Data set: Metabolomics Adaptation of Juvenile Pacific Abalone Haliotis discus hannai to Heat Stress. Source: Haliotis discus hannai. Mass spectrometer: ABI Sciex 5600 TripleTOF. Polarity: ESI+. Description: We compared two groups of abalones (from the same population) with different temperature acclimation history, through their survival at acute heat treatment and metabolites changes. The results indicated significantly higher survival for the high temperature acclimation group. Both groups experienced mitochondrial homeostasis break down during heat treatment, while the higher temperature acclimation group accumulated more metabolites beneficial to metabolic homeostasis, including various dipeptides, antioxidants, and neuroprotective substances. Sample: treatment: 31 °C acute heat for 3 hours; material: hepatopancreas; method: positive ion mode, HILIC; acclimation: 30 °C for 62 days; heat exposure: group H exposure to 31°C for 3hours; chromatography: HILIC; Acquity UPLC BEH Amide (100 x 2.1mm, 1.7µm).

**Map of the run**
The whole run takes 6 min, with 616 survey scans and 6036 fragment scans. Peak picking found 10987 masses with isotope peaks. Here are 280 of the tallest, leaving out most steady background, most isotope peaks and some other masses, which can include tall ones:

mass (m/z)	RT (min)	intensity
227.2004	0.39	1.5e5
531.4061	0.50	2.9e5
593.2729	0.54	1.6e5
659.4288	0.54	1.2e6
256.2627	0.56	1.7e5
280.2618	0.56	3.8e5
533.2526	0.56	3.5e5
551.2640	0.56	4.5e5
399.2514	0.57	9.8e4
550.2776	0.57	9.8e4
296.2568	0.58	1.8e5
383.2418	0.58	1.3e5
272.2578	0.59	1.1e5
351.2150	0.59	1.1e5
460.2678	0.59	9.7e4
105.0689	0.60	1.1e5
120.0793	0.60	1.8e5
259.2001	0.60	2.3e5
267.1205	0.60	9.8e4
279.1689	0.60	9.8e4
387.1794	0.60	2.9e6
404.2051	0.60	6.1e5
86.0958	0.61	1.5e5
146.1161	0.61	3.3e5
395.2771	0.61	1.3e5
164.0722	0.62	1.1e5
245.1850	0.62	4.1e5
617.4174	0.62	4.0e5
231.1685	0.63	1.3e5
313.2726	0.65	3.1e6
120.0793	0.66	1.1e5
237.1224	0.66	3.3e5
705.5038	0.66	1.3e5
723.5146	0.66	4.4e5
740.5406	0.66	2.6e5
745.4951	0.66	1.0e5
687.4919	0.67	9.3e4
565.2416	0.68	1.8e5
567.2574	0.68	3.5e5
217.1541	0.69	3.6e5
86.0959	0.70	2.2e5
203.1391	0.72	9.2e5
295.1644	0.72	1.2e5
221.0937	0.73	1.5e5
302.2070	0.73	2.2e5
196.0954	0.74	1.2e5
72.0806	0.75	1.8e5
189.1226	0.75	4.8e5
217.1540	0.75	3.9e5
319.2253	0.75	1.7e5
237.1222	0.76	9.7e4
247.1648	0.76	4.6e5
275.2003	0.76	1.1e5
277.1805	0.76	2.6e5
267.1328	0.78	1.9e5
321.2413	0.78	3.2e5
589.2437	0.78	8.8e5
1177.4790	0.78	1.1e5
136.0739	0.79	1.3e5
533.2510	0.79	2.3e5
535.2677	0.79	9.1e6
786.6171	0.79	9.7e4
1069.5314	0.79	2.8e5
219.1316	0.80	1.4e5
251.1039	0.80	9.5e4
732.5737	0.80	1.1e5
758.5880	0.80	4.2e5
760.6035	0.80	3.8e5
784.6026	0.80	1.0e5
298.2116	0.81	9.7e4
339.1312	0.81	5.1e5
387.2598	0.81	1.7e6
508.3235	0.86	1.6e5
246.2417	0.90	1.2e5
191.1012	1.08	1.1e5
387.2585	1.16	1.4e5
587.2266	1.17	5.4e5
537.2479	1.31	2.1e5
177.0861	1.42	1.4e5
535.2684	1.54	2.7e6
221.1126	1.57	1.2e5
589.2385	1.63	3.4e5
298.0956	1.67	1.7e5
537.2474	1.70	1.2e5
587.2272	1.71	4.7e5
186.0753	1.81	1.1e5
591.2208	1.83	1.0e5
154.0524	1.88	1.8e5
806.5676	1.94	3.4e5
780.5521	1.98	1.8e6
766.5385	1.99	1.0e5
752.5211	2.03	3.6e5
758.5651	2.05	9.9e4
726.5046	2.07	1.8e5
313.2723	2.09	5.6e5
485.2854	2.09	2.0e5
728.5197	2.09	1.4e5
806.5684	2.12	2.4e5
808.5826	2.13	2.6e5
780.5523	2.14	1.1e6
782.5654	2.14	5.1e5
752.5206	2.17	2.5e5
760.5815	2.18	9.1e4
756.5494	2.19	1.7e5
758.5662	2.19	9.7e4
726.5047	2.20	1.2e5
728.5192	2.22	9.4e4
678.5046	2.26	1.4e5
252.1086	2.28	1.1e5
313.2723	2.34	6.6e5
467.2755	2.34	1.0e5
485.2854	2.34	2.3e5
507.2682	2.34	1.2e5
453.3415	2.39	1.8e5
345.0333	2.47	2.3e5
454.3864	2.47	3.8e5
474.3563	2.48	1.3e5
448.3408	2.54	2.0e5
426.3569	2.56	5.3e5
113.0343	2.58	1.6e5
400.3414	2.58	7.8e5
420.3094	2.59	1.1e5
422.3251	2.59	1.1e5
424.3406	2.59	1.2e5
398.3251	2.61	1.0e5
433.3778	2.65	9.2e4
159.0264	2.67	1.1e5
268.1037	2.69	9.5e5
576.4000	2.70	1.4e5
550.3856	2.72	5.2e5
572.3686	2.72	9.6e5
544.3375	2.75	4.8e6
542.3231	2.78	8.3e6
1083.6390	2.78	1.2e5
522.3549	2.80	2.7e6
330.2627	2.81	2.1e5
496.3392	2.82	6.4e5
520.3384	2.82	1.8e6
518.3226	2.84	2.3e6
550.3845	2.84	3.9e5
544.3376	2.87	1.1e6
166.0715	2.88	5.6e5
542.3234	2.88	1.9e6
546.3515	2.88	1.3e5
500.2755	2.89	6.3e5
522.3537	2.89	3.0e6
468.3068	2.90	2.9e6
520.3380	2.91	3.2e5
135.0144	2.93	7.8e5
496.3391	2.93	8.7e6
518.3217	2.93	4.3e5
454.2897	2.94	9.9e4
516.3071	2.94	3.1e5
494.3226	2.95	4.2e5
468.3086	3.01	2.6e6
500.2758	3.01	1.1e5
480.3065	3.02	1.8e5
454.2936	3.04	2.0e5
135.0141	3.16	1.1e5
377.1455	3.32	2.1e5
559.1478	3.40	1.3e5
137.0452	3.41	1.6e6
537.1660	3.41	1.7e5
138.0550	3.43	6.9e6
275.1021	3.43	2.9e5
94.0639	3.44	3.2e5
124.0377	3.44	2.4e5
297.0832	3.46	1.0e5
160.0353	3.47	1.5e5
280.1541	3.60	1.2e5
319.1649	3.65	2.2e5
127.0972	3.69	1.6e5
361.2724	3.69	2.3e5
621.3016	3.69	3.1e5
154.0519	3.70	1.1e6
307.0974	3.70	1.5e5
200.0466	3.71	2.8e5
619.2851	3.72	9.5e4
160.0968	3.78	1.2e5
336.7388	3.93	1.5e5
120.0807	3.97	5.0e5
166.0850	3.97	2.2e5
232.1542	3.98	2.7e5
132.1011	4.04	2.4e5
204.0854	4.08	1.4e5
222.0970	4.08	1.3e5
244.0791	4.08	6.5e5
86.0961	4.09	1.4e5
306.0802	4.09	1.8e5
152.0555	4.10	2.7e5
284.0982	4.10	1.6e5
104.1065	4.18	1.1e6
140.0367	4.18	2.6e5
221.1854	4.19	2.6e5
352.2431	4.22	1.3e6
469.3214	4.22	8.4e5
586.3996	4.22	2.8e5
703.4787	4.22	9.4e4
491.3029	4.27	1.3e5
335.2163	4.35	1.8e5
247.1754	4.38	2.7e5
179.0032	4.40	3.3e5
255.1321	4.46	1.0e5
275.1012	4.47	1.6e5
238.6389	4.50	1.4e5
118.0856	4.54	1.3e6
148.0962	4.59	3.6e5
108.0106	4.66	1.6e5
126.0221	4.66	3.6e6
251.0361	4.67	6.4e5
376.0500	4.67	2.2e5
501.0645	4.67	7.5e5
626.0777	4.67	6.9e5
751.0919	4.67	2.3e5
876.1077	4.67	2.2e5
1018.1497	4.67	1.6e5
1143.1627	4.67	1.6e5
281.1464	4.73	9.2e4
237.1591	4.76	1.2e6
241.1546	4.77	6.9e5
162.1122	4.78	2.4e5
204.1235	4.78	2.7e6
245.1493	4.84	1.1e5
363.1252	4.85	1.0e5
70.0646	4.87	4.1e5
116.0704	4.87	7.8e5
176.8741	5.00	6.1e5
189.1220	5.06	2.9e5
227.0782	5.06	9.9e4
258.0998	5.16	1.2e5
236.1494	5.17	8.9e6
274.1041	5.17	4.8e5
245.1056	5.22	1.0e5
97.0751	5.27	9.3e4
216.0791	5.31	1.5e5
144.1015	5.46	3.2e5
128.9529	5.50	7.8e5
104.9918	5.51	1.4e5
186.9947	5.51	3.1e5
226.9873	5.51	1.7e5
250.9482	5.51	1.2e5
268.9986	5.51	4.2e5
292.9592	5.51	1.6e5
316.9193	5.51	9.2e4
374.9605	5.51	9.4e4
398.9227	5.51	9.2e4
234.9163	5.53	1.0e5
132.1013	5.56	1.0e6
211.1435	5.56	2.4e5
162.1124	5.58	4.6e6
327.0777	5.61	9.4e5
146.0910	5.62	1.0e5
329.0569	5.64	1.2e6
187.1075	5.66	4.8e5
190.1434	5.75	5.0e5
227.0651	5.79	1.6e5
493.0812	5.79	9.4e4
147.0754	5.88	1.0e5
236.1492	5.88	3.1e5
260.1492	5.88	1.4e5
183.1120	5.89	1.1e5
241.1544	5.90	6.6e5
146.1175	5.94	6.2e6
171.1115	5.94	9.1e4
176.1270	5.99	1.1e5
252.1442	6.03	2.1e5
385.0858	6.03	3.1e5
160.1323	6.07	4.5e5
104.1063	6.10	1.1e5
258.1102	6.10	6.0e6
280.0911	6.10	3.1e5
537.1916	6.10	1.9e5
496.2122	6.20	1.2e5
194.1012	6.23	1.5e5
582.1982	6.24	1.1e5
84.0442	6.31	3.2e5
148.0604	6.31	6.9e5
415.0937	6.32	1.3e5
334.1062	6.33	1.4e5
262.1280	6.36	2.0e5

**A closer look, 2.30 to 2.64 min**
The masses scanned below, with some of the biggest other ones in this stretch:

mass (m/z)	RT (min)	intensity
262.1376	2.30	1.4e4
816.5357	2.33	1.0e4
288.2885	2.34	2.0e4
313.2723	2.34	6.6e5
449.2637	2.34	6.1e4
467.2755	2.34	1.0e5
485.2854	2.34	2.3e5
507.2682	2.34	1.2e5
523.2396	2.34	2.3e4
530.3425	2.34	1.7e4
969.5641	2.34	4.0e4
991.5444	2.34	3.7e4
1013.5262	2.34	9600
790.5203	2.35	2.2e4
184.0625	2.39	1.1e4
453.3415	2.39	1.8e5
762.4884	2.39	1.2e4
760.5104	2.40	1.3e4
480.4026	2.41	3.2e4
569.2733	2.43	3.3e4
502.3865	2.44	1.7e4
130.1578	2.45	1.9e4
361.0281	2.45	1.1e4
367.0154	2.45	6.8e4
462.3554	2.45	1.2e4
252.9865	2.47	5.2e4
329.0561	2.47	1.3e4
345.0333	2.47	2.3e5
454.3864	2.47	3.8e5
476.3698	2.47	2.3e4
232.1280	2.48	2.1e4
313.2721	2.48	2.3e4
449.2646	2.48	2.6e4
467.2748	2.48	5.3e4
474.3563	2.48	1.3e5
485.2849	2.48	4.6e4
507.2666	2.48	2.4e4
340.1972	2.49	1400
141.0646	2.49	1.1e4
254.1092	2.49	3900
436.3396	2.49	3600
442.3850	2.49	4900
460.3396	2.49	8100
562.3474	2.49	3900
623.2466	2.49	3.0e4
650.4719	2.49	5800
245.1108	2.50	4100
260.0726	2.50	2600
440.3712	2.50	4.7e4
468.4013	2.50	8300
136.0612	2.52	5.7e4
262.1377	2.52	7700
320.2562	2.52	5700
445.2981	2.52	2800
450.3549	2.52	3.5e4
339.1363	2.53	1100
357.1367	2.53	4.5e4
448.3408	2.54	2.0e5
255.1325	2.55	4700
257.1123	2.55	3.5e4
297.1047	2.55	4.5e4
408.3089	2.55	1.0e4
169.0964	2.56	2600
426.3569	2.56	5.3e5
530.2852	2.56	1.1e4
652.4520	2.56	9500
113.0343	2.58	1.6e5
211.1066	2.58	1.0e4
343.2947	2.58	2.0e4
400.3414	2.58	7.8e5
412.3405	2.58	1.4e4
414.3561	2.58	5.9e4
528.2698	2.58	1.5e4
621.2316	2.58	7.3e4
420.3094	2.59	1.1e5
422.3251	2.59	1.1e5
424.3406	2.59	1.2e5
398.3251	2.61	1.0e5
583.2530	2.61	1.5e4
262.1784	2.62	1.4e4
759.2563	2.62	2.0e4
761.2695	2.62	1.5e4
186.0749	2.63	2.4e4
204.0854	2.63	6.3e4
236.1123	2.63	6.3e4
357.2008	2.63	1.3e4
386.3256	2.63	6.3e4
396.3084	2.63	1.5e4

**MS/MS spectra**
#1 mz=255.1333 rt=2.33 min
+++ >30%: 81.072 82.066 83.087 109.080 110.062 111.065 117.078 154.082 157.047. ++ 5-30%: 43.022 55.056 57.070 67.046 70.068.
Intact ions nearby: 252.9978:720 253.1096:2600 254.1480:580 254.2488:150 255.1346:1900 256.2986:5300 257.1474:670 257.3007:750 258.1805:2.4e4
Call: Best ion formula, uncertain: C12H19N2O4+. The call may need more than this one scan.

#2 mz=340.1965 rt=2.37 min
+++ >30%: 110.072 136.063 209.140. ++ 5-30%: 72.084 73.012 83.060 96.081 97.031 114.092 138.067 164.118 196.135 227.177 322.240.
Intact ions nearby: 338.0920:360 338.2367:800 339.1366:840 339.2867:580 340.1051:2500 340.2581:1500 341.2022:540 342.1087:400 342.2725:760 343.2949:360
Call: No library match. Formula: undetermined.

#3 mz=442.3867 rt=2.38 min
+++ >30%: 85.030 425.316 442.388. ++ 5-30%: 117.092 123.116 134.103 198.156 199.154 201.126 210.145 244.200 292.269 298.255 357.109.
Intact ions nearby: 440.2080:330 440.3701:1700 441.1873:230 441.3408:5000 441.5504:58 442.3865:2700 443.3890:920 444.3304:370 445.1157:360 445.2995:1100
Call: Level 3: CAR 19:0 | C26H51NO4 | [M+H]+.
Peak assignments:
442.388 = precursor
117.092 = C6H13O2+
85.030 = C4H5O2+

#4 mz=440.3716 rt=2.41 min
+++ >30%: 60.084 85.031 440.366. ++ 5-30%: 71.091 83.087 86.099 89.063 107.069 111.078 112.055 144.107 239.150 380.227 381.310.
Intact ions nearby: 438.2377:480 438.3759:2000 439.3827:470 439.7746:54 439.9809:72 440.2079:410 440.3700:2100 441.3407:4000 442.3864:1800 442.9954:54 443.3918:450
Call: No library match. Formula: undetermined. Small ions: 86.099 C5H12N+, 83.087 C6H11+.

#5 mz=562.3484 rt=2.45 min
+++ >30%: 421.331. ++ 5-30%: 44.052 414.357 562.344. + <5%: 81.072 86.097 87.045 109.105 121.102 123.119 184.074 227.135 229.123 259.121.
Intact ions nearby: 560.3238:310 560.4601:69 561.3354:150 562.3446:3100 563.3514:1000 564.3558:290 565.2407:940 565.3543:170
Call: Best ion formula, uncertain: C28H53NO8P+. Estimated probability 0.75. Likely class: Glycerophospholipids.
Peak assignments:
421.331 = C26H45O4+

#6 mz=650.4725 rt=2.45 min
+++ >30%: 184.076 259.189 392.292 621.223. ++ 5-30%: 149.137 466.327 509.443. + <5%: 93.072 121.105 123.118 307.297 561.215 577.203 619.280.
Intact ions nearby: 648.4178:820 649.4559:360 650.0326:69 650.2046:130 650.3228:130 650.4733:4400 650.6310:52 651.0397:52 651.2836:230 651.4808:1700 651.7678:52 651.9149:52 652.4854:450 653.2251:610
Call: Best ion formula, uncertain: C34H69NO8P+.

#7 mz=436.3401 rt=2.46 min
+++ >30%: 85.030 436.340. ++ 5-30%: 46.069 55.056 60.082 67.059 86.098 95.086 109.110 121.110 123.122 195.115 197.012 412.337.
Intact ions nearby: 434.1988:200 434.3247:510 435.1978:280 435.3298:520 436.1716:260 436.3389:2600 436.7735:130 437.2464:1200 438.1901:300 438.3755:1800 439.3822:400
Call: Composition C24H47NNaO4+; not identified further. This ion alone may not settle the call.

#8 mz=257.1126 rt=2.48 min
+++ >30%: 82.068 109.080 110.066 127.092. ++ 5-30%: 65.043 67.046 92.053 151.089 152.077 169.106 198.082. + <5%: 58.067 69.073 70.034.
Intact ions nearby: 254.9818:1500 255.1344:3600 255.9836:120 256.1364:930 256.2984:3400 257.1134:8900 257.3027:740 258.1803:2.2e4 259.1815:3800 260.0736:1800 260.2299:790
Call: Composition C11H17N2O5+; not identified further. This scan alone may not settle the call. Some main peaks are unassigned, so the spectrum may be mixed.

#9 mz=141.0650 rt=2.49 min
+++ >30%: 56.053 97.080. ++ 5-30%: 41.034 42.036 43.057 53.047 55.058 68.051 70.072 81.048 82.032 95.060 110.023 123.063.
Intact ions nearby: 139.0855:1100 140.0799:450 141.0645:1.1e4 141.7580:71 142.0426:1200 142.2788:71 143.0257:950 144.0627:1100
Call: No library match. Formula: undetermined. Neutral losses: CH5N to 110.023.

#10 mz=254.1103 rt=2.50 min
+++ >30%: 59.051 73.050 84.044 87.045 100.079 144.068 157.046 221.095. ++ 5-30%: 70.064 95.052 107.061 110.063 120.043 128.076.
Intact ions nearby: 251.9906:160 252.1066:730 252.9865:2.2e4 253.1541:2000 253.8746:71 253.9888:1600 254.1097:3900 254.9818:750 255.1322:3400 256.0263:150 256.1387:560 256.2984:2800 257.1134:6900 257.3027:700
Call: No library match. Formula: undetermined. Small ions: 87.045 C4H7O2+, 70.064 C4H8N+.

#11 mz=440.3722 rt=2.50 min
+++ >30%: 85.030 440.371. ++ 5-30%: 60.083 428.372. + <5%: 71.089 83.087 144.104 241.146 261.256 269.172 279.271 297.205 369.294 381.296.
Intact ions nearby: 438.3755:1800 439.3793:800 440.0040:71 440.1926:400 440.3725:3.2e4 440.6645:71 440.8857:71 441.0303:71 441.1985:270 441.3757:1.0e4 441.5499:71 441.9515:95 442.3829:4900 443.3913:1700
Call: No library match. Ranked ion formulas (unconfirmed): C26H50NO4+ 0.55. If right, neutral C26H49NO4, [M+H]+. Small ions: 85.030 C4H5O2+.

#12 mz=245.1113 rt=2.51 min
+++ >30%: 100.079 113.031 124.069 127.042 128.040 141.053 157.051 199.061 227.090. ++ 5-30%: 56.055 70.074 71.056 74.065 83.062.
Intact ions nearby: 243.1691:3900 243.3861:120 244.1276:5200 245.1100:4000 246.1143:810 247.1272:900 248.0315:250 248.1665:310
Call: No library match. Formula: undetermined. Small ions: 83.062 C4H7N2+.

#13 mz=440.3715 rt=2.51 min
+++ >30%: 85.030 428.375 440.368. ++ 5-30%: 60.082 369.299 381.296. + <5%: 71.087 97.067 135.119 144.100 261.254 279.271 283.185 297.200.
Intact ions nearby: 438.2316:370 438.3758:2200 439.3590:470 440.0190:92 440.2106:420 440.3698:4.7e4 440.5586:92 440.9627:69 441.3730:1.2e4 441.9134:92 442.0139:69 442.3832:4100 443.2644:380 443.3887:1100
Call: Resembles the [M]+ spectrum of CAR 14:0 (m/z 372.3108); the precursor differs by +C5H8. Ion formula C26H50NO4+. Treat the relationship as a lead only.
Peak assignments:
279.271 = C19H35O+
135.119 = C10H15+
85.030 = C4H5O2+
71.087 = C5H11+
60.082 = C3H10N+

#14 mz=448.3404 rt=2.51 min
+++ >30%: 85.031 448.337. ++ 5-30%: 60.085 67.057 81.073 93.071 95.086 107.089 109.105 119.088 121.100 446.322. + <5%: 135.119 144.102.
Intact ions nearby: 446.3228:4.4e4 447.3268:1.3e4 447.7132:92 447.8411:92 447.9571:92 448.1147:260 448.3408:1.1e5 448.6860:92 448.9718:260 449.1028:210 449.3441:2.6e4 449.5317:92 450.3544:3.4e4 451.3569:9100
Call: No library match. Formula: undetermined. Small ions: 135.119 C10H15+, 95.086 C7H11+, 93.071 C7H9+.

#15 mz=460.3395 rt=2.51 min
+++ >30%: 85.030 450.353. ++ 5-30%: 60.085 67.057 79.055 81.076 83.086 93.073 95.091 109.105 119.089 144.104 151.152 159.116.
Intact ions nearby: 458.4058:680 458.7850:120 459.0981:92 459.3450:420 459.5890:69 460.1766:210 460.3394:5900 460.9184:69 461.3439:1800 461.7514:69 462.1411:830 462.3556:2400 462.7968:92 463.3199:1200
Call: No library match. Formula: undetermined. Small ions: 85.030 C4H5O2+, 83.086 C6H11+, 79.055 C6H7+.

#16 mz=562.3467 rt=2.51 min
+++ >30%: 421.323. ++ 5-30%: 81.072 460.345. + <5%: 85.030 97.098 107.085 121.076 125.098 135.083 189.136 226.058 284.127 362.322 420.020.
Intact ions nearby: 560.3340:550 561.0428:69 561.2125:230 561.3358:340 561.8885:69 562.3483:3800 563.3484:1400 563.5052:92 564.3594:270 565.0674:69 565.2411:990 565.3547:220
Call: Best ion formula, uncertain: C28H53NO8P+.
Peak assignments:
460.345 = C28H46NO4+
81.072 = C6H9+

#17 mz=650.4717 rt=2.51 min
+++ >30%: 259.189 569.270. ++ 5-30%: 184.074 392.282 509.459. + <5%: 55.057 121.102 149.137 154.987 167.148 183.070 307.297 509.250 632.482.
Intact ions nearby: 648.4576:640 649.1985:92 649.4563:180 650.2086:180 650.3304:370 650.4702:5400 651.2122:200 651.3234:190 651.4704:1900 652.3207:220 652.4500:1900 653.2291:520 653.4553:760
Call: Best ion formula, uncertain: C34H69NO8P+. Some main peaks are unassigned, so the spectrum may be mixed.

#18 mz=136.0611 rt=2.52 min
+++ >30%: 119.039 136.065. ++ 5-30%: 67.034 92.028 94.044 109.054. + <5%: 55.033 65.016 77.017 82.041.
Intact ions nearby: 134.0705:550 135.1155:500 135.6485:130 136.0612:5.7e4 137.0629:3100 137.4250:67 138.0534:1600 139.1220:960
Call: Best ion formula, uncertain: C5H6N5+. The call may need more than this one scan. Some main peaks are unassigned, so the spectrum may be mixed.

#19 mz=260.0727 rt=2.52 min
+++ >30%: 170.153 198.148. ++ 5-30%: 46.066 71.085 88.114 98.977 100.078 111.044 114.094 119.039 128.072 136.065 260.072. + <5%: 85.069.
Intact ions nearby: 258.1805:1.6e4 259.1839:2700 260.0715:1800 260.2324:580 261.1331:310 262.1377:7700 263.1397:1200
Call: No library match. Formula: undetermined. Small ions: 100.078 C5H10NO+, 46.066 C2H8N+.

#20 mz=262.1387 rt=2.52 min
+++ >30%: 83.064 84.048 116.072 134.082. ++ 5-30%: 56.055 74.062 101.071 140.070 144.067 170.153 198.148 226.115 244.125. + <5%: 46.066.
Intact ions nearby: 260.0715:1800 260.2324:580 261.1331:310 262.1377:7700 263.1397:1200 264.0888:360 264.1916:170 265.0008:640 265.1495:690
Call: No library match. Formula: undetermined. Small ions: 144.067 C6H10NO3+, 134.082 C5H12NO3+, 101.071 C4H9N2O+.

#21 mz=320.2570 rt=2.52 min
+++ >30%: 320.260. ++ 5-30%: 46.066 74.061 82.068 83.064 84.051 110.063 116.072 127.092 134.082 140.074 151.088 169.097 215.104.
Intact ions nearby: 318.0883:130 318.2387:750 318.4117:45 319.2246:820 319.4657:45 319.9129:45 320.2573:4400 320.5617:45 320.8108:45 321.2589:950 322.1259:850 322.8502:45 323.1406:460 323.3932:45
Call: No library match. Formula: undetermined. Small ions: 134.082 C5H12NO3+, 116.072 C5H10NO2+, 74.061 C3H8NO+, 46.066 C2H8N+.

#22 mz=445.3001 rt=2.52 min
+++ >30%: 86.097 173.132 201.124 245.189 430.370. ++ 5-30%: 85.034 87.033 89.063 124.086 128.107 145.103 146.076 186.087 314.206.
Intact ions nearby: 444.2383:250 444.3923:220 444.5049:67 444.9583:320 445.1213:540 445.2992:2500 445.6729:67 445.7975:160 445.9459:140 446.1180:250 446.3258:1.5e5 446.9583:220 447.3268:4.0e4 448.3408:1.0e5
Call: Best ion formula, uncertain: C21H41N4O6+. The call may need more than this one scan.

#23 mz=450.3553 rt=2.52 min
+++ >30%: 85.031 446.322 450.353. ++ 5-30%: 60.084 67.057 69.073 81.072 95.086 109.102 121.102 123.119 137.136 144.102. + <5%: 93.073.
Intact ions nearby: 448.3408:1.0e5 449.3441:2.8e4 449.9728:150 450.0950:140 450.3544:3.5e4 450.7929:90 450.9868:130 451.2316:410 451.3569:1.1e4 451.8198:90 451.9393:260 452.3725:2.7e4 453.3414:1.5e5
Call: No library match. Formula: undetermined. Small ions: 123.119 C9H15+, 109.102 C8H13+, 95.086 C7H11+, 81.072 C6H9+.

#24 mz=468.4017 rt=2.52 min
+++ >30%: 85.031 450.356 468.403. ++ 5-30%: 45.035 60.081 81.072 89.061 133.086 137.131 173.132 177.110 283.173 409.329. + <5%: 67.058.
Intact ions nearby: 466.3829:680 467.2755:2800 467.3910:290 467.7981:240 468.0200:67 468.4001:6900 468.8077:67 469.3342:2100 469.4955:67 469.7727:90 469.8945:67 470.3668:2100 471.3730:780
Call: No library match. Formula: undetermined. Small ions: 89.061 C4H9O2+, 81.072 C6H9+, 60.081 C3H10N+, 45.035 C2H5O+.

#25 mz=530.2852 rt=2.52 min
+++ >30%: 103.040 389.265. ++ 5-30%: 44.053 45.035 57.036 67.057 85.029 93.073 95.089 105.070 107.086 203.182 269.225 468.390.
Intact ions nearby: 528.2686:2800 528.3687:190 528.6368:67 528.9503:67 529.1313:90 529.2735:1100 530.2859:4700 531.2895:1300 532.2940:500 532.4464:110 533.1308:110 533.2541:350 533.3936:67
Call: Best ion formula, uncertain: C26H45NO8P+. Estimated probability 0.61.
Peak assignments:
203.182 = C15H23+
107.086 = C8H11+
105.070 = C8H9+
103.040 = C4H7O3+
85.029 = C4H5O2+
45.035 = C2H5O+

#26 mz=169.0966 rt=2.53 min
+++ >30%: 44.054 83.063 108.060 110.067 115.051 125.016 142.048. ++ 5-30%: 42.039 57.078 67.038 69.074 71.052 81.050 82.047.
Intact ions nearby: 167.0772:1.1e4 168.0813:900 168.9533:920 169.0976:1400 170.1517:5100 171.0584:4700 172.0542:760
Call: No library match. Formula: undetermined.

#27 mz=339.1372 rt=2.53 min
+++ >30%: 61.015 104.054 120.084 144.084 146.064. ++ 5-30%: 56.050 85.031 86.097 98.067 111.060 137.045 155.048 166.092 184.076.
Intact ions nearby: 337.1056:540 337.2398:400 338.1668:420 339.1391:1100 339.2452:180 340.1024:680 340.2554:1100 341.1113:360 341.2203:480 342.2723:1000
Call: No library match. Formula: undetermined. Small ions: 86.097 C5H12N+, 56.050 C3H6N+.

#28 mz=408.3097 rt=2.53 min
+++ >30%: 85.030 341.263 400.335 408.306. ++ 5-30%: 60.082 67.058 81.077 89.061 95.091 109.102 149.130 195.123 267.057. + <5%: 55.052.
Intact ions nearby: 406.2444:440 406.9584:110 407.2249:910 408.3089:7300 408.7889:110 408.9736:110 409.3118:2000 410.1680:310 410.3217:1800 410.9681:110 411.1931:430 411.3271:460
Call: Ion C22H43NNaO4+, likely [M+Na]+ of C22H43NO4; structure open. This ion alone may not settle the call. Estimated probability 0.76.
Peak assignments:
109.102 = C8H13+
85.030 = C4H5O2+
60.082 = C3H10N+

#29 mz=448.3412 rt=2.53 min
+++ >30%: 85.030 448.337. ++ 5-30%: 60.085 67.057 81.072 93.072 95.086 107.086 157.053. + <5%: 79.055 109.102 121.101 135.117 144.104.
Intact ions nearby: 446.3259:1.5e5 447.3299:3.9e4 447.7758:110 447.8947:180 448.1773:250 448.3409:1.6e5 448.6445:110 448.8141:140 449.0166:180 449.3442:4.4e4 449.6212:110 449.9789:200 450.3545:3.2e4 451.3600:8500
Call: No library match. Formula: undetermined. Small ions: 109.102 C8H13+, 95.086 C7H11+, 93.072 C7H9+, 85.030 C4H5O2+, 81.072 C6H9+, 79.055 C6H7+.

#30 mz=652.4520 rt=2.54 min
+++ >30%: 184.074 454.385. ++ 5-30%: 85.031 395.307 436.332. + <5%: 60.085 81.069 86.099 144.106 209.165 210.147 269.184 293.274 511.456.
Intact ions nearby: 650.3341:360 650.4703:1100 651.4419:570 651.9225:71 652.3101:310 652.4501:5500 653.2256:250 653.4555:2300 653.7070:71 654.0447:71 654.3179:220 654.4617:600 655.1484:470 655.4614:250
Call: Best ion formula, uncertain: C33H67NO9P+. Estimated probability 0.58. Likely class: Glycerophospholipids.
Peak assignments:
184.074 = C5H15NO4P+

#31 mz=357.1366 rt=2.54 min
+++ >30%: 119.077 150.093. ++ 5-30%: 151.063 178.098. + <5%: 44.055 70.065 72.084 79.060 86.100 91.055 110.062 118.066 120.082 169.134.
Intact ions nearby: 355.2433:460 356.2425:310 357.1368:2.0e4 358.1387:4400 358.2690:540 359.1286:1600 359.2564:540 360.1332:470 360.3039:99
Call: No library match. Ranked ion formulas (unconfirmed): C18H21N4O2S+ 0.49.

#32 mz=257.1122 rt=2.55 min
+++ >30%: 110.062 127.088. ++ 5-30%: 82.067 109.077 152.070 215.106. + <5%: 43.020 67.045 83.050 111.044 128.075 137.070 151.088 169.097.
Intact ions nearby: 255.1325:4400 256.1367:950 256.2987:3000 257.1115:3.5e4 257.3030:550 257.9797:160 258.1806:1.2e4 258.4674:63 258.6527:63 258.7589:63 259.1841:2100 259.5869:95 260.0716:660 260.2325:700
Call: Composition C11H17N2O5+; not identified further. Estimated probability 0.95. Likely class: Carboxylic acids and derivatives.
Peak assignments:
215.106 = C9H15N2O4+ loss of C2H2O
169.097 = C8H13N2O2+ loss of C3H4O3
152.070 = C8H10NO2+
151.088 = C8H11N2O+
127.088 = C6H11N2O+
110.062 = C6H8NO+
109.077 = C6H9N2+
82.067 = C5H8N+

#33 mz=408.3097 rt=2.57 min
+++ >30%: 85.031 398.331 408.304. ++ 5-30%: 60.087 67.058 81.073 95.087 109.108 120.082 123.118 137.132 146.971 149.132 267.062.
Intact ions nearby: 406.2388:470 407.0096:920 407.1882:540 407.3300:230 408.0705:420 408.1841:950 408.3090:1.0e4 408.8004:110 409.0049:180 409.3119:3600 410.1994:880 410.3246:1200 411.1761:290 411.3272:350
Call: Best ion formula, uncertain: C22H43NNaO4+. This ion alone may not settle the call. Some main peaks are unassigned, so the spectrum may be mixed.

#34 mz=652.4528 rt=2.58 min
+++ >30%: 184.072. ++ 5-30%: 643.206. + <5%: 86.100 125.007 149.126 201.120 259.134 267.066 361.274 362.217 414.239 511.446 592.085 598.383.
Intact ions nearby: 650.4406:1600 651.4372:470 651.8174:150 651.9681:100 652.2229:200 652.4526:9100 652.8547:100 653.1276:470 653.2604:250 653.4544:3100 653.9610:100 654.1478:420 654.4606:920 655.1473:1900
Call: Best ion formula, uncertain: C33H67NO9P+.

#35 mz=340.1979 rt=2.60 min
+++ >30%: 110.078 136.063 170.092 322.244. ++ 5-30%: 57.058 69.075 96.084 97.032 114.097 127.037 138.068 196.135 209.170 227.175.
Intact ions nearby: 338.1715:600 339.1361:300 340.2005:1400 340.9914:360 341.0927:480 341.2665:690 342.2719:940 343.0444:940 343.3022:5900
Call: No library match. Formula: undetermined.

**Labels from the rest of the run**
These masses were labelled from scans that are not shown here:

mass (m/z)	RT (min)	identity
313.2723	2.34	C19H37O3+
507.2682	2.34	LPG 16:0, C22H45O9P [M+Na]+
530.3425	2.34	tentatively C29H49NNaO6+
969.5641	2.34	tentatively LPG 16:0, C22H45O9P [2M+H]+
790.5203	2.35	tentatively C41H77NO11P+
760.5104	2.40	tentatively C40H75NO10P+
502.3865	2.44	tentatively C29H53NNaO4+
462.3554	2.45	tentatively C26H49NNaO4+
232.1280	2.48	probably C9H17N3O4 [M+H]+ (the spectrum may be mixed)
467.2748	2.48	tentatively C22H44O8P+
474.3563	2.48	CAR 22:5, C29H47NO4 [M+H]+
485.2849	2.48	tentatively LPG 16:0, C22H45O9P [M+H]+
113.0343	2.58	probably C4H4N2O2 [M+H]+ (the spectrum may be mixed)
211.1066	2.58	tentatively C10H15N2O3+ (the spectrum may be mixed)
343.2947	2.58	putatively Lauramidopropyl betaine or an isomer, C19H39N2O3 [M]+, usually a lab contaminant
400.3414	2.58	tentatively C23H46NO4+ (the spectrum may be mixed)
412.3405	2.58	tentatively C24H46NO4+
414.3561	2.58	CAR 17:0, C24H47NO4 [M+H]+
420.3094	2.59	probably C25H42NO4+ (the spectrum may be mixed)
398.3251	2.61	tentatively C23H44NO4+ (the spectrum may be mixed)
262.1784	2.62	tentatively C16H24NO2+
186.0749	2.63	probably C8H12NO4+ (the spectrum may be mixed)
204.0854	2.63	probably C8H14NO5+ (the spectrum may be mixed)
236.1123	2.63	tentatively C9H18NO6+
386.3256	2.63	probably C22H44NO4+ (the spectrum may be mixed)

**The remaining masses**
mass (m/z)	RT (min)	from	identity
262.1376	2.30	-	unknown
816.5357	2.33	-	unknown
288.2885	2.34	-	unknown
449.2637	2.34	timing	probably [M+H-2H2O]+ of the molecule that gives 969.5641 (tentatively LPG 16:0)
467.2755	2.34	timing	probably [M+H-H2O]+ of the molecule that gives 969.5641 (tentatively LPG 16:0)
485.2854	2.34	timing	probably [M+H]+ of the molecule that gives 507.2682 (LPG 16:0)
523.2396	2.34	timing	probably [M+K]+ of the molecule that gives 507.2682 (LPG 16:0)
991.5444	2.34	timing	probably [2M+Na]+ of the molecule that gives 507.2682 (LPG 16:0)
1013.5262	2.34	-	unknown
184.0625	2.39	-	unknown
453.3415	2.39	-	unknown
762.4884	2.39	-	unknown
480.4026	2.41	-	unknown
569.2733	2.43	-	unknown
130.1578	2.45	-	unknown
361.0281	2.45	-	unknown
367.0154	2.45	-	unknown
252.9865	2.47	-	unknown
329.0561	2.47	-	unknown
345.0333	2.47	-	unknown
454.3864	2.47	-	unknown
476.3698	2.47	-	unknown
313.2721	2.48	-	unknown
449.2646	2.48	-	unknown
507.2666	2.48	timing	probably [M+Na]+ of the molecule that gives 485.2849 (tentatively LPG 16:0)
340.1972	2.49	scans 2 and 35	unknown
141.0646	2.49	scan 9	unknown
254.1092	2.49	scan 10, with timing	probably [M+Na]+ of the molecule that gives 232.1280 (C9H17N3O4)
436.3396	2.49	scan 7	probably C24H47NNaO4+
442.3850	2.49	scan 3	CAR 19:0, C26H51NO4 [M+H]+
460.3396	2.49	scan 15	unknown
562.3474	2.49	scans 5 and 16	tentatively C28H53NO8P+
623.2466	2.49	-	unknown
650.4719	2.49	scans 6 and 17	tentatively C34H69NO8P+
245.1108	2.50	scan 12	unknown
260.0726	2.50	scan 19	unknown
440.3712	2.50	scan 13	C26H50NO4+
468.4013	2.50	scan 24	unknown
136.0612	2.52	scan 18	tentatively C5H6N5+ (the spectrum may be mixed)
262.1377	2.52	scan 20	unknown
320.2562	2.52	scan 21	unknown
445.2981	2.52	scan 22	tentatively C21H41N4O6+
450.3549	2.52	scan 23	unknown
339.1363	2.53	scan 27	unknown
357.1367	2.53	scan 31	unknown
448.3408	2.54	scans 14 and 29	unknown
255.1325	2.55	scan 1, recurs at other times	tentatively C12H19N2O4+ (perhaps background, or a peak's tail)
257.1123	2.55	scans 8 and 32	probably C11H17N2O5+ (the spectrum may be mixed)
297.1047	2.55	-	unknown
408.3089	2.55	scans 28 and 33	probably C22H43NO4 [M+Na]+
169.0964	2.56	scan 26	unknown
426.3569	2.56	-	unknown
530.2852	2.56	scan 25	tentatively C26H45NO8P+
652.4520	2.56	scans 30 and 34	tentatively C33H67NO9P+
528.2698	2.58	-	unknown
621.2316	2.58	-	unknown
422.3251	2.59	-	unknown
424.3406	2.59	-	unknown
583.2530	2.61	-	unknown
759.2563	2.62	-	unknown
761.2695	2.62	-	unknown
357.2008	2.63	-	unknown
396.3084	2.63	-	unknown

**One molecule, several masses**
- At 2.34 min, 4 masses probably come from one molecule, LPG 16:0 (C22H45O9P): 507.2682 [M+Na]+, 485.2854 [M+H]+, 523.2396 [M+K]+ and 991.5444 [2M+Na]+.
- At 2.34 min, 3 masses probably come from one molecule, tentatively LPG 16:0 (C22H45O9P): 969.5641 [2M+H]+, 467.2755 [M+H-H2O]+ and 449.2637 [M+H-2H2O]+.
- At 2.48 min, 2 masses probably come from one molecule, tentatively LPG 16:0 (C22H45O9P): 485.2849 [M+H]+ and 507.2666 [M+Na]+.
- At 2.48 min, 2 masses probably come from one molecule, C9H17N3O4: 232.1280 [M+H]+ and 254.1092 [M+Na]+.